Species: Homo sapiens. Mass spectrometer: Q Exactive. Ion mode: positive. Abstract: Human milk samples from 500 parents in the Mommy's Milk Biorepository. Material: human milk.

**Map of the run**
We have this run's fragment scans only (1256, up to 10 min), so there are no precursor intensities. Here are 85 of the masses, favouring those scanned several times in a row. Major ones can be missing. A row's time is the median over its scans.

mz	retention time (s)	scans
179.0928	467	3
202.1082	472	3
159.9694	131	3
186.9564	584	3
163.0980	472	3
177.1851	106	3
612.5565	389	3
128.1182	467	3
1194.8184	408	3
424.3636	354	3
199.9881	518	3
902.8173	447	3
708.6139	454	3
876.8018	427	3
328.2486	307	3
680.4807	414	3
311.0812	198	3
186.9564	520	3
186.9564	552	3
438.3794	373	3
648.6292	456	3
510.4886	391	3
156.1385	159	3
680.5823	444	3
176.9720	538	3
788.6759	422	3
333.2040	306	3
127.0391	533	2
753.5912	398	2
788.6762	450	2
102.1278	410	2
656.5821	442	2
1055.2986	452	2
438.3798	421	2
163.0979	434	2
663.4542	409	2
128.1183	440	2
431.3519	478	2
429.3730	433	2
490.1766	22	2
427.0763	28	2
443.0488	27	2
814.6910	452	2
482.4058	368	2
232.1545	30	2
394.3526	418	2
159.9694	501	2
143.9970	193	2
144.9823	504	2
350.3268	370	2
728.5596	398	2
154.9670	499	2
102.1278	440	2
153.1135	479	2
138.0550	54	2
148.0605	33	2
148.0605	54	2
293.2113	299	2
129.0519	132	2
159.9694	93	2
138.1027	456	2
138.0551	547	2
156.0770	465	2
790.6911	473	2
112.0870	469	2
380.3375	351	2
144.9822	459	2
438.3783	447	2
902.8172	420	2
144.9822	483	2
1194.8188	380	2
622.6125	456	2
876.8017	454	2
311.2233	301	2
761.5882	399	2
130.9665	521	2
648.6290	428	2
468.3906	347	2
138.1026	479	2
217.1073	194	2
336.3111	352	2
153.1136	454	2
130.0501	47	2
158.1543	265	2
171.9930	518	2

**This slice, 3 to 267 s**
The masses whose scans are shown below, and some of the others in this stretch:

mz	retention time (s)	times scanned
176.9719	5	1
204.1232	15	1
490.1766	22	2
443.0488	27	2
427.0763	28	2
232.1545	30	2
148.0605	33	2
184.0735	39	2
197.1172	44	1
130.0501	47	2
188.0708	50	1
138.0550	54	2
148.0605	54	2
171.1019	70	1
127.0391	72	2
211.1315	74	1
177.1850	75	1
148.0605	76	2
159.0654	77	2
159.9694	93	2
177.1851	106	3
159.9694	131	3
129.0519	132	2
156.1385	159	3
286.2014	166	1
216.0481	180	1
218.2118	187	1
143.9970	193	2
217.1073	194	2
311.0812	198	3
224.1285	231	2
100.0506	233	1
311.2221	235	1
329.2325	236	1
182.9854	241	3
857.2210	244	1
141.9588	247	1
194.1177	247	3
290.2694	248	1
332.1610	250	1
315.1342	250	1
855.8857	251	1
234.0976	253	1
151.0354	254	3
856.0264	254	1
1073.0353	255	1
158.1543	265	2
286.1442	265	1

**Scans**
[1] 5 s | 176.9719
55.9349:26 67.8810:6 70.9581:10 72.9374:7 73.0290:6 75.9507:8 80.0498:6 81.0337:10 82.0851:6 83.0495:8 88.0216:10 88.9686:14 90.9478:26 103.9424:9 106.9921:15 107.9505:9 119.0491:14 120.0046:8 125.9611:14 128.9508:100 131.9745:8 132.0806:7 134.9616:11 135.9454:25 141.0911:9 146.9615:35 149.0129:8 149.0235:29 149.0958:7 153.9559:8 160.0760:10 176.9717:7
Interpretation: Reads as iron adduct ion (FeC3H7NO4+).

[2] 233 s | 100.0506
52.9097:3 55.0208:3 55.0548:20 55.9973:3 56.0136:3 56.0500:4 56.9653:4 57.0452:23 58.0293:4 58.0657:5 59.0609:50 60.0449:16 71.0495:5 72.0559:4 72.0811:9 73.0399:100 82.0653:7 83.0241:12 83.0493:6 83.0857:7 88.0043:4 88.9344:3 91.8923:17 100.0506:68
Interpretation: Likely formula C3H5N3O ([M+H]+, ion C3H6N3O+).
Peaks:
  100.0506 C3H6N3O+ precursor
  83.0241 C3H3N2O+ loss of NH3
  73.0399 C2H5N2O+ loss of HCN
  60.0449 C2H6NO+ loss of CN2
  57.0452 C2H5N2+ loss of HNCO
Ranked candidates for C3H5N3O [M+H]+:
  cyanomethylurea, N#CCNC(N)=O 12%
  5-amino-1H-imidazol-4-ol, Nc1[nH]cnc1O 7%
  N=C1OC(=N)C1N (in silico) 6%
  4-amino-1,3-dihydroimidazol-2-one, Nc1c[nH]c(=O)[nH]1 5%
  2,5-dihydro-1H-1,3,5-triazin-6-one, O=C1NC=NCN1 5%
  something else 65%

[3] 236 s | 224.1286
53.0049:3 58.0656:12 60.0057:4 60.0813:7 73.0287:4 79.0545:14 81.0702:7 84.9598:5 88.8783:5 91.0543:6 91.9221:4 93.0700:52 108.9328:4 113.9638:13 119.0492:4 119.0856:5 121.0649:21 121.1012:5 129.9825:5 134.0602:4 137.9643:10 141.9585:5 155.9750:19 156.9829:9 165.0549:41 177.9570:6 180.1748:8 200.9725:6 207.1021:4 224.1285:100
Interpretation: Ion formula C12H18NO3+; adduct and structure open.
Peaks:
  224.1285 C12H18NO3+ precursor
  207.1021 C12H15O3+ loss of NH3
  165.0549 C9H9O3+ loss of C3H9N
  134.0602 C8H8NO+ loss of C4H10O2
  121.1012 C9H13+
  121.0649 C8H9O+
  119.0856 C9H11+
  119.0492 C8H7O+
  93.0700 C7H9+
  91.0543 C7H7+
  81.0702 C6H9+
  79.0545 C6H7+
  73.0287 C3H5O2+
  60.0813 C3H10N+
  58.0656 C3H8N+

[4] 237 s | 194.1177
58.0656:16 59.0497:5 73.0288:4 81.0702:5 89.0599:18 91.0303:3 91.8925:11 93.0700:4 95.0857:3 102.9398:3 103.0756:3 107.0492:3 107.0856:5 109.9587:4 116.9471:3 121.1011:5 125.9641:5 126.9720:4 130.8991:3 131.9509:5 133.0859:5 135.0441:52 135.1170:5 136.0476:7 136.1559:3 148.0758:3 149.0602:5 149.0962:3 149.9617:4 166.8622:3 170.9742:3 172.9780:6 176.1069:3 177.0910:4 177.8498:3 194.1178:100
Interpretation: Ion formula C11H16NO2+; adduct and structure open.
Peaks:
  194.1178 C11H16NO2+ precursor
  177.0910 C11H13O2+ loss of NH3
  176.1069 C11H14NO+ loss of H2O
  149.0962 C10H13O+ loss of CH3NO
  149.0602 C9H9O2+ loss of C2H7N
  148.0758 C9H10NO+ loss of C2H6O
  135.1170 C10H15+ loss of CHNO2
  135.0441 C8H7O2+ loss of C3H9N
  121.1011 C9H13+ loss of C2H3NO2
  107.0856 C8H11+ loss of C3H5NO2
  107.0492 C7H7O+ loss of C4H9NO
  103.0756 C5H11O2+ loss of C6H5N
  95.0857 C7H11+ loss of C4H5NO2
  93.0700 C7H9+
  81.0702 C6H9+
  73.0288 C3H5O2+
  59.0497 C3H7O+
  58.0656 C3H8N+
Ranked candidates:
  (3-carboxyphenyl)methyl-trimethylazanium, C[N+](C)(C)Cc1cccc(C(=O)O)c1 as [M]+ 22%
  (4-carboxyphenyl)methyl-trimethylazanium, C[N+](C)(C)Cc1ccc(C(=O)O)cc1 as [M]+ 17%
  1,3-Benzodioxolylbutanamine, CCC(N)Cc1ccc2c(c1)OCO2 as [M+H]+ 11%
  C[N+](C)(C)CC(=O)c1ccc(O)cc1 as [M]+ (in silico) 3%
  something else 47%

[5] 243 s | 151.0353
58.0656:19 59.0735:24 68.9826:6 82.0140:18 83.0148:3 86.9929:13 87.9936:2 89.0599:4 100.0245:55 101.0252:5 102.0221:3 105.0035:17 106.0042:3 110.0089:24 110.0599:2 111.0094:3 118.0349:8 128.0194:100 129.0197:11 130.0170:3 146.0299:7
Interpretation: Reads as magnesium adduct ion (MgC5H7N2O2+). A better scan would help confirm this.

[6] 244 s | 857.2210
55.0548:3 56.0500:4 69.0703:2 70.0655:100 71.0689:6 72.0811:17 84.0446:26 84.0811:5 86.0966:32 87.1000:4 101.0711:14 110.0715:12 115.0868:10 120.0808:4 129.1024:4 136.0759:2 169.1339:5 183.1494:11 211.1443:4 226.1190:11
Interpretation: Small ions: 169.1339 C9H17N2O+, 115.0868 C5H11N2O+, 110.0715 C5H8N3+, 101.0711 C4H9N2O+, 86.0966 C5H12N+, 84.0446 C4H6NO+, 72.0811 C4H10N+, 70.0655 C4H8N+. No confident formula. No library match.

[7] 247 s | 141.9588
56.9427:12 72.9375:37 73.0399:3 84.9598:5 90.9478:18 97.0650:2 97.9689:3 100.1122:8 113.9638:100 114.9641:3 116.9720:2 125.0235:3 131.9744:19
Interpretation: Reads as inorganic or metal-containing ion.

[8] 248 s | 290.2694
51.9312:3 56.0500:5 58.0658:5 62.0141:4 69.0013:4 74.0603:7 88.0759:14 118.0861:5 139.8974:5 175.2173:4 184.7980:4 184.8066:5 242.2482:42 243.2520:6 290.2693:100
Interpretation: Tentatively N,N-bis(2-hydroxyethyl)dodecan-1-amine oxide, CCCCCCCCCCCC[N+]([O-])(CCO)CCO or a related isomer (C16H35NO3, [M+H]+). Likely class: Organonitrogen compounds.
Peaks:
  290.2693 C16H36NO3+ precursor
  242.2482 C15H32NO+ loss of CH4O2
  118.0861 C5H12NO2+
  88.0759 C4H10NO+
  74.0603 C3H8NO+
  58.0658 C3H8N+
  56.0500 C3H6N+

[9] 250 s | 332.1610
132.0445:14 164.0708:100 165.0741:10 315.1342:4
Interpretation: [M+NH4]+ of C17H18N2O4, probably COC(=O)Nc1ccc(Cc2ccc(NC(=O)OC)cc2)cc1.
Peaks:
  315.1342 C17H19N2O4+ loss of NH3
  164.0708 C9H10NO2+
  132.0445 C8H6NO+
Ranked candidates for C17H18N2O4 [M+NH4]+:
  COC(=O)Nc1ccc(Cc2ccc(NC(=O)OC)cc2)cc1 80%
  something else 20%

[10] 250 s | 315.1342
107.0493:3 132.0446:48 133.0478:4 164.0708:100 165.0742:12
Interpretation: Appears at about the same time as scan 9, and the two masses fit one molecule, C17H18N2O4, as [M+NH4]+ there and [M+H]+ here. [M+H]+ of C17H18N2O4, probably COC(=O)Nc1ccc(Cc2ccc(NC(=O)OC)cc2)cc1.
Peaks:
  164.0708 C9H10NO2+
  132.0446 C8H6NO+
Ranked candidates for C17H18N2O4 [M+H]+:
  COC(=O)Nc1ccc(Cc2ccc(NC(=O)OC)cc2)cc1 74%
  something else 26%

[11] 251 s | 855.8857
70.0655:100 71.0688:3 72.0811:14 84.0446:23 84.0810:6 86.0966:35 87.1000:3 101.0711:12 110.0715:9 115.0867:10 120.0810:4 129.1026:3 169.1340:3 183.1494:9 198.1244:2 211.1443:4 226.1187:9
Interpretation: Small ions: 115.0867 C5H11N2O+, 110.0715 C5H8N3+, 101.0711 C4H9N2O+, 86.0966 C5H12N+, 84.0810 C5H10N+, 84.0446 C4H6NO+, 72.0811 C4H10N+, 70.0655 C4H8N+. No confident formula. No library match.

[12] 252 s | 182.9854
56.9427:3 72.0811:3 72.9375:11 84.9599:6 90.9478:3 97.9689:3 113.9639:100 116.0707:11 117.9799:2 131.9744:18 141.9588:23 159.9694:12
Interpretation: Reads as inorganic or metal-containing ion.

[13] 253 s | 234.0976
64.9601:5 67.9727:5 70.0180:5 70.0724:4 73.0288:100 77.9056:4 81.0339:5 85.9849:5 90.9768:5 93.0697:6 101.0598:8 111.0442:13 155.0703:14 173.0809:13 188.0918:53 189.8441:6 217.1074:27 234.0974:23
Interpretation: Ion formula C9H16NO6+; adduct and structure open.
Peaks:
  234.0974 C9H16NO6+ precursor
  188.0918 C8H14NO4+ loss of CH2O2
  173.0809 C8H13O4+ loss of CH3NO2
  155.0703 C8H11O3+ loss of CH5NO3
  111.0442 C6H7O2+
  101.0598 C5H9O2+
  93.0697 C7H9+
  81.0339 C5H5O+
  73.0288 C3H5O2+
Ranked candidates for C9H15NO6 [M+H]+:
  2-[bis(2-formyloxyethyl)amino]ethyl formate, O=COCCN(CCOC=O)CCOC=O 17%
  2-[(1-carboxy-2-methylpropyl)amino]butanedioic acid, CC(C)C(NC(CC(=O)O)C(=O)O)C(=O)O 4%
  2-[[(1S)-1-carboxyethyl]amino]hexanedioic acid, CC(NC(CCCC(=O)O)C(=O)O)C(=O)O 3%
  something else 76%

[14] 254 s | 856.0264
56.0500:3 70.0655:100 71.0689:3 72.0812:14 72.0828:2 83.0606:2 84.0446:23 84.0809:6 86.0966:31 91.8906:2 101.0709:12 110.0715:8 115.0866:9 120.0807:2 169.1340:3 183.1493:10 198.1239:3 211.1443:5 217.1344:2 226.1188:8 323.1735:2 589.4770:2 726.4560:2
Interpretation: Small ions: 115.0866 C5H11N2O+, 110.0715 C5H8N3+, 101.0709 C4H9N2O+, 86.0966 C5H12N+, 84.0809 C5H10N+, 84.0446 C4H6NO+, 72.0812 C4H10N+, 70.0655 C4H8N+. No confident formula. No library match.

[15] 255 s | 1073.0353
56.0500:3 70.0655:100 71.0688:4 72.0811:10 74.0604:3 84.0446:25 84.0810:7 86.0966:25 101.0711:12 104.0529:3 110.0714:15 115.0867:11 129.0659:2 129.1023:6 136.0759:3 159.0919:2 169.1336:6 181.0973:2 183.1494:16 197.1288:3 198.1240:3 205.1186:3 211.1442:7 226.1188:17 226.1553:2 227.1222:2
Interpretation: Small ions: 169.1336 C9H17N2O+, 129.1023 C6H13N2O+, 115.0867 C5H11N2O+, 110.0714 C5H8N3+, 101.0711 C4H9N2O+, 86.0966 C5H12N+, 84.0810 C5H10N+, 84.0446 C4H6NO+, 72.0811 C4H10N+, 70.0655 C4H8N+. No confident formula. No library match.

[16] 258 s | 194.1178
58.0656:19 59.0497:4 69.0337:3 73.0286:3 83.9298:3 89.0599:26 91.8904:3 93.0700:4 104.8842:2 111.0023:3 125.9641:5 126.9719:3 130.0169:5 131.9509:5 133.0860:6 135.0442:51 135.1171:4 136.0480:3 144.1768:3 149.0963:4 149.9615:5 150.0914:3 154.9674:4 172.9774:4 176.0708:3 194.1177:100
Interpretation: Best ion formula, uncertain: C11H16NO2+.
Peaks:
  194.1177 C11H16NO2+ precursor
  150.0914 C9H12NO+ loss of C2H4O
  149.0963 C10H13O+ loss of CH3NO
  135.1171 C10H15+ loss of CHNO2
  135.0442 C8H7O2+ loss of C3H9N
  93.0700 C7H9+
  73.0286 C3H5O2+
  69.0337 C4H5O+
  59.0497 C3H7O+
  58.0656 C3H8N+
Ranked candidates for C11H16NO2 [M]+:
  (3-carboxyphenyl)methyl-trimethylazanium, C[N+](C)(C)Cc1cccc(C(=O)O)c1 42%
  (4-carboxyphenyl)methyl-trimethylazanium, C[N+](C)(C)Cc1ccc(C(=O)O)cc1 5%
  something else 53%

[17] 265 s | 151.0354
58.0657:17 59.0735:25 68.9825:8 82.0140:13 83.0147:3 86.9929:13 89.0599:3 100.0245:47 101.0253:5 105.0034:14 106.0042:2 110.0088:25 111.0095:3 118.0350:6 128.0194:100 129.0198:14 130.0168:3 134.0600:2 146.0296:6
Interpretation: Reads as magnesium adduct ion (MgC5H7N2O2+). A better scan would help confirm this.

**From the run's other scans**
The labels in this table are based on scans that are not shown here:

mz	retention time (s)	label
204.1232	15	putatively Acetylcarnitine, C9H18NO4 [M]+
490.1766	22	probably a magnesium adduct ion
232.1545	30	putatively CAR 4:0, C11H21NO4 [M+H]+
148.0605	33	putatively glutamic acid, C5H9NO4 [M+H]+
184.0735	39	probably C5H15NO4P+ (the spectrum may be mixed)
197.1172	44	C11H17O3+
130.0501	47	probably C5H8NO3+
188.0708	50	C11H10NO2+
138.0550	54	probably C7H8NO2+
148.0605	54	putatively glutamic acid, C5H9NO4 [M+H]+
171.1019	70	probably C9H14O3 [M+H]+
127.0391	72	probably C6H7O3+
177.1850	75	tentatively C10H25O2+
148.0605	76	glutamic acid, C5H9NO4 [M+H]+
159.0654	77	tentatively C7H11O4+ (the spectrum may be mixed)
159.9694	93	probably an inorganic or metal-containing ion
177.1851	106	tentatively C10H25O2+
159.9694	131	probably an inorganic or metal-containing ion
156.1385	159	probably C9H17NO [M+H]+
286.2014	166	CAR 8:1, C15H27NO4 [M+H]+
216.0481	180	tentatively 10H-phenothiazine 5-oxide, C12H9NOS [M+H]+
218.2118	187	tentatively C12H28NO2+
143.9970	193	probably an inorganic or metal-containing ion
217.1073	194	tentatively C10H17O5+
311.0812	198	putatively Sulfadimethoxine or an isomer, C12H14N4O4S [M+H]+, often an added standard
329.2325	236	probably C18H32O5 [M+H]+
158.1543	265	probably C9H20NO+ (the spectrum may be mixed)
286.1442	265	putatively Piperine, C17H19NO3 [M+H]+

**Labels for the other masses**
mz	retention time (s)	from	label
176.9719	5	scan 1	probably an iron adduct ion
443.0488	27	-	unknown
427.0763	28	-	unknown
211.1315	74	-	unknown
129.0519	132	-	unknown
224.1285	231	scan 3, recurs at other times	C12H18NO3+ (perhaps background, or a peak's tail)
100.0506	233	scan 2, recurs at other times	probably C3H5N3O [M+H]+ (perhaps background, or a peak's tail)
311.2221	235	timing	probably [M+H-H2O]+ of the molecule that gives 329.2325 (C18H32O5)
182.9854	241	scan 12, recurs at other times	probably an inorganic or metal-containing ion (perhaps background, or a peak's tail)
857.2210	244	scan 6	unknown
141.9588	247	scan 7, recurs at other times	probably an inorganic or metal-containing ion (perhaps background, or a peak's tail)
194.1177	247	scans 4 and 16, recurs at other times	C11H16NO2+ (perhaps background, or a peak's tail)
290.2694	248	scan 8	tentatively N,N-bis(2-hydroxyethyl)dodecan-1-amine oxide or an isomer, C16H35NO3 [M+H]+, usually a lab contaminant
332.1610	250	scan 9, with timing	probably [M+NH4]+ of the molecule that gives 315.1342 (likely COC(=O)Nc1ccc(Cc2ccc(NC(=O)OC)cc2)cc1), usually a lab contaminant
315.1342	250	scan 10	likely COC(=O)Nc1ccc(Cc2ccc(NC(=O)OC)cc2)cc1, C17H18N2O4 [M+H]+, usually a lab contaminant
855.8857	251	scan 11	unknown
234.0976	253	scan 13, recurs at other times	C9H16NO6+ (perhaps background, or a peak's tail)
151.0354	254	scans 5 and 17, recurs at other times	probably a magnesium adduct ion (perhaps background, or a peak's tail)
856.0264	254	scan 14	unknown
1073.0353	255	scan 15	unknown

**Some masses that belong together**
- At 236 s, 2 masses probably come from one molecule, C18H32O5: 329.2325 [M+H]+ and 311.2221 [M+H-H2O]+.
- At 250 s, 2 masses probably come from one molecule, likely COC(=O)Nc1ccc(Cc2ccc(NC(=O)OC)cc2)cc1 (C17H18N2O4), usually a lab contaminant: 315.1342 [M+H]+ and 332.1610 [M+NH4]+.